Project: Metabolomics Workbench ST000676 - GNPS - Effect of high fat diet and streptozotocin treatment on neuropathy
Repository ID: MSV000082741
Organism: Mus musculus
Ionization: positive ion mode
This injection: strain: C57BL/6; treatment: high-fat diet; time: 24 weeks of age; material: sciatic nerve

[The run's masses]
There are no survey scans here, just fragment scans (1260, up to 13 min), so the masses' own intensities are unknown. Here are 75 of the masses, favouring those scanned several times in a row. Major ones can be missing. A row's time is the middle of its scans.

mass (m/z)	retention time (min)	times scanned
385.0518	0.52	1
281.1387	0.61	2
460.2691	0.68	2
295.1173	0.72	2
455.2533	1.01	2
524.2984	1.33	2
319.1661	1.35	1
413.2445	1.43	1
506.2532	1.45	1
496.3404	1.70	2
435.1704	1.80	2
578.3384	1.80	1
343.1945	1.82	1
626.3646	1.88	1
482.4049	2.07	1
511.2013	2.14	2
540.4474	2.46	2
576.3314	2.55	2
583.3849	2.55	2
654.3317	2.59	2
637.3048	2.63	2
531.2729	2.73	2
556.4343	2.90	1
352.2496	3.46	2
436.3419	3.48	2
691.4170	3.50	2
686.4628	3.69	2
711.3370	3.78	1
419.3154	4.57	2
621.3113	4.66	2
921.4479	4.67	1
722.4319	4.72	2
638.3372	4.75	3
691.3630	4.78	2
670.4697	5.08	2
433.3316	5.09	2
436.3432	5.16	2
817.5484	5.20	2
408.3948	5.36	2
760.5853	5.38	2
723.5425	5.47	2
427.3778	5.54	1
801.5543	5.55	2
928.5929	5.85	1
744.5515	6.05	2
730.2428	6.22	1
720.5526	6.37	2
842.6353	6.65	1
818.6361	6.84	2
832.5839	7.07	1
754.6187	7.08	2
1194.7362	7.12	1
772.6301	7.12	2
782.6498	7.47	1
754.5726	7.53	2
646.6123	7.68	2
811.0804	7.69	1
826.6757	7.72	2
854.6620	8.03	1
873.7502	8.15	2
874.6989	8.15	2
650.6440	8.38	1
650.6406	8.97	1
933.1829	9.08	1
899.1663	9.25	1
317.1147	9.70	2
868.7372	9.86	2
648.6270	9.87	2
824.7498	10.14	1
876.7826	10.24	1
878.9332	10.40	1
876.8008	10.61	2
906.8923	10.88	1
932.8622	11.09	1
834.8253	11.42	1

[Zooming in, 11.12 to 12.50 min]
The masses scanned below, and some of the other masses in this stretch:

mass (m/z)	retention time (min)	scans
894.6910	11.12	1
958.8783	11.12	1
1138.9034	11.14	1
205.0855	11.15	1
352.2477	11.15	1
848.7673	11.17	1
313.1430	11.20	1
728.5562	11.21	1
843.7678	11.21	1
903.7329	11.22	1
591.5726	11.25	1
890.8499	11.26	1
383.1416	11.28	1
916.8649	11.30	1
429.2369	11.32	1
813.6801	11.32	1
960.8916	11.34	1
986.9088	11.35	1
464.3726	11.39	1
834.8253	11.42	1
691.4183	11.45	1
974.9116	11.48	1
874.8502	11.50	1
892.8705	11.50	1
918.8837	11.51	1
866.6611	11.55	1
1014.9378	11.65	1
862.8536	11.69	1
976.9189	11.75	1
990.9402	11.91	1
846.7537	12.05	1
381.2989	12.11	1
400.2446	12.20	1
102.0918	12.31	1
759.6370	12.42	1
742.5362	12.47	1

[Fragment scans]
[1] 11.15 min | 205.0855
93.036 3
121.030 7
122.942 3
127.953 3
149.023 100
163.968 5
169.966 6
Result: Likely Monobutyl phthalate, CCCCOC(=O)c1ccccc1C(=O)O or a close isomer (C12H14O4, [M+H-H2O]+). Estimated probability 0.83. Likely class: Benzene and substituted derivatives.
Ranked candidates for C12H14O4 [M+H-H2O]+:
- 40% Monobutyl phthalate, CCCCOC(=O)c1ccccc1C(=O)O
- 60% none of these
Assigned peaks:
- 149.023 C8H5O3+ (loss of C4H8)

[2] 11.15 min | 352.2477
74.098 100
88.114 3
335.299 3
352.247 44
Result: Ion formula C20H34NO4+; adduct and structure open. This scan alone may not settle the call.

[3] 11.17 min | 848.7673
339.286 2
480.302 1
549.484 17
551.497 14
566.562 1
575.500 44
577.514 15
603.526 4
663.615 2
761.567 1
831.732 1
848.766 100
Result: Ion formula C53H102NO6+; adduct and structure open. This scan alone may not settle the call.

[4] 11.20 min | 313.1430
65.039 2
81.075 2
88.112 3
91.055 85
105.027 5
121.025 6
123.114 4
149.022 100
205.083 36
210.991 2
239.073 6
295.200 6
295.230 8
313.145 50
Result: Ion formula C19H21O4+; adduct and structure open. This scan alone may not settle the call.

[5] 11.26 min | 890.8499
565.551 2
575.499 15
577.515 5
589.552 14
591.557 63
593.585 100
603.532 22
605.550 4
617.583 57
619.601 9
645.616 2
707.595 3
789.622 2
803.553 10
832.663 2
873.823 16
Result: Best ion formula, uncertain: C57H112NO5+. Estimated probability 0.78. Likely class: Glycerolipids. This scan alone may not settle the call.
Assigned peaks:
- 593.585 C39H77O3+
- 605.550 C39H73O4+
- 619.601 C41H79O3+

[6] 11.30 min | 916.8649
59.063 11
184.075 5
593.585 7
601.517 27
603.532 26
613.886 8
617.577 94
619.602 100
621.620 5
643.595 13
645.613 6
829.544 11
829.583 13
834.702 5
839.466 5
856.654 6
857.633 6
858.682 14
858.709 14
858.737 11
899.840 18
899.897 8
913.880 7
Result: Best ion formula, uncertain: C59H114NO5+. This scan alone may not settle the call. Estimated probability 0.87.
Assigned peaks:
- 593.585 C39H77O3+
- 617.577 C40H75NO3+•
- 619.602 C41H79O3+
- 621.620 C41H81O3+
- 899.840 C59H111O5+ (loss of NH3)

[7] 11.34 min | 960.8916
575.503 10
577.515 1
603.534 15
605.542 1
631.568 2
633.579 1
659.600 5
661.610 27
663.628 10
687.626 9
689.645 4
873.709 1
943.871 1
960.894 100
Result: [M+NH4]+ of TG 58:2, C61H114O6 (rule-based lipid annotation).
Assigned peaks:
- 575.503 C37H67O4+
- 603.534 C39H71O4+
- 631.568 C41H75O4+
- 659.600 C43H79O4+
- 663.628 C43H83O4+
- 687.626 C45H83O4+
- 689.645 C45H85O4+
- 943.871 C61H115O6+ (loss of NH3)
- 960.894 C61H118NO6+ precursor

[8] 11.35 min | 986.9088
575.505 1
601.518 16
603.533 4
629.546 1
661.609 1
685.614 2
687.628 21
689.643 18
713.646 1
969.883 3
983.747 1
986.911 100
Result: Level 3: TG 60:3 | C63H116O6 | [M+NH4]+. Sum composition; the individual chains are not resolved.
Assigned peaks:
- 601.518 C39H69O4+
- 603.533 C39H71O4+
- 685.614 C45H81O4+
- 687.628 C45H83O4+
- 689.643 C45H85O4+
- 713.646 C47H85O4+
- 969.883 C63H117O6+ (loss of NH3)
- 986.911 C63H120NO6+ precursor

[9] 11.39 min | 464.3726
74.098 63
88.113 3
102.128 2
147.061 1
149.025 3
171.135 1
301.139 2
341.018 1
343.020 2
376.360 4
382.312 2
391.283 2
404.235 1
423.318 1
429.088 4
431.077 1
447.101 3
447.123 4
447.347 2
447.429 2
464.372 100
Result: Best ion formula, uncertain: C28H50NO4+. This scan alone may not settle the call.

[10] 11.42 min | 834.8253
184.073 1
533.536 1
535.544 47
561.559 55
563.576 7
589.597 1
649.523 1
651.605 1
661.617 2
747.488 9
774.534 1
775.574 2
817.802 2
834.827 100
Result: Best ion formula, uncertain: C54H108NO4+. Estimated probability 0.63. Likely class: Fatty Acyls.
Assigned peaks:
- 535.544 C36H71O2+
- 561.559 C38H73O2+
- 563.576 C38H75O2+
- 817.802 C54H105O4+ (loss of NH3)
- 834.827 C54H108NO4+ precursor

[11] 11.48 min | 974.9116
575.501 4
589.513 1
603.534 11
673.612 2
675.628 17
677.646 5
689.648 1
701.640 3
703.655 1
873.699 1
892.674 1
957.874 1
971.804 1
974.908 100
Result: Lipid: TG 59:2 (C62H116O6, [M+NH4]+). Sum composition; the individual chains are not resolved.
Assigned peaks:
- 575.501 C37H67O4+
- 603.534 C39H71O4+
- 673.612 C44H81O4+
- 675.628 C44H83O4+
- 677.646 C44H85O4+
- 689.648 C45H85O4+
- 974.908 C62H120NO6+ precursor

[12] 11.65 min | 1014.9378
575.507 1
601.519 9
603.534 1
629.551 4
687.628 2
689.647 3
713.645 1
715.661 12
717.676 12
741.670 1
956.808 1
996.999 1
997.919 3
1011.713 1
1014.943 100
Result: Lipid: TG 62:3 (C65H120O6, [M+NH4]+). Only the total of carbons and double bonds is known.
Assigned peaks:
- 575.507 C37H67O4+
- 601.519 C39H69O4+
- 603.534 C39H71O4+
- 629.551 C41H73O4+
- 687.628 C45H83O4+
- 689.647 C45H85O4+
- 713.645 C47H85O4+
- 715.661 C47H87O4+
- 717.676 C47H89O4+
- 997.919 C65H121O6+ (loss of NH3)
- 1014.943 C65H124NO6+ precursor

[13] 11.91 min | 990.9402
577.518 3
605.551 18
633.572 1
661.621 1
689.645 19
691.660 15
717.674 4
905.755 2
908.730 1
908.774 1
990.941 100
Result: triacylglycerol; TG 60:1; C63H120O6; [M+NH4]+.
Assigned peaks:
- 577.518 C37H69O4+
- 605.551 C39H73O4+
- 689.645 C45H85O4+
- 691.660 C45H87O4+
- 717.674 C47H89O4+
- 990.941 C63H124NO6+ precursor

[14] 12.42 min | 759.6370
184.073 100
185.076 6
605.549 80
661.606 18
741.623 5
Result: SM 38:1;O2, C43H87N2O6P, [M+H]+; sphingomyelin by its class-specific fragments.
Assigned peaks:
- 184.073 C5H15NO4P+

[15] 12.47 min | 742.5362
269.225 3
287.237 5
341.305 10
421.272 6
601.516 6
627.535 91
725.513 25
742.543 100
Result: Ion formula C41H77NO8P+; adduct and structure open. Estimated probability 0.95. Likely class: Glycerophospholipids.
Assigned peaks:
- 287.237 C20H31O+
- 341.305 C21H41O3+
- 421.272 C21H42O6P+
- 725.513 C41H74O8P+ (loss of NH3)
- 742.543 C41H77NO8P+ precursor

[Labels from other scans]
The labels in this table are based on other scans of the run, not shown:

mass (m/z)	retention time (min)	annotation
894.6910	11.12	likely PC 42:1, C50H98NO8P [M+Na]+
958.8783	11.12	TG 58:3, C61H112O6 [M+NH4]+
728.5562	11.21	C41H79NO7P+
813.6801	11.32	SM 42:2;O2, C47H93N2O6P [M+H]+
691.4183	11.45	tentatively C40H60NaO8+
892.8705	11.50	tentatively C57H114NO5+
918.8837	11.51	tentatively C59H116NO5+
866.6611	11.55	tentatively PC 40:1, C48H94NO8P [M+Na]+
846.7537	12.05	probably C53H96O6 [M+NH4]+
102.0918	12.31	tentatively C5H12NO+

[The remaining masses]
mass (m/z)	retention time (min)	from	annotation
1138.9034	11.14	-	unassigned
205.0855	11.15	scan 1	likely Monobutyl phthalate or an isomer, C12H14O4 [M+H-H2O]+, usually a lab contaminant
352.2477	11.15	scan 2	probably C20H34NO4+
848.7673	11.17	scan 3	probably C53H102NO6+
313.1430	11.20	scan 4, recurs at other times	probably C19H21O4+ (perhaps background, or a peak's tail)
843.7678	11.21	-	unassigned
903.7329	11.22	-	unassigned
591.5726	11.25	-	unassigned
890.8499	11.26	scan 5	tentatively C57H112NO5+
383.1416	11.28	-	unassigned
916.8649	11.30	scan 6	tentatively C59H114NO5+
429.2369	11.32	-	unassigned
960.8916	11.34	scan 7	TG 58:2, C61H114O6 [M+NH4]+
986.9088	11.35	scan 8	TG 60:3, C63H116O6 [M+NH4]+
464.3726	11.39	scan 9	tentatively C28H50NO4+
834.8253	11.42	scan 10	tentatively C54H108NO4+
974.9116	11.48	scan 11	TG 59:2, C62H116O6 [M+NH4]+
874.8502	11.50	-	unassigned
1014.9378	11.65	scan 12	TG 62:3, C65H120O6 [M+NH4]+
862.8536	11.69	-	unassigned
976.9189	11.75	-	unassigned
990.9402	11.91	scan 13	TG 60:1, C63H120O6 [M+NH4]+
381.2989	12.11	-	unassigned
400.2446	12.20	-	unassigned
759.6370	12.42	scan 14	SM 38:1;O2, C43H87N2O6P [M+H]+
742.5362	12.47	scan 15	C41H77NO8P+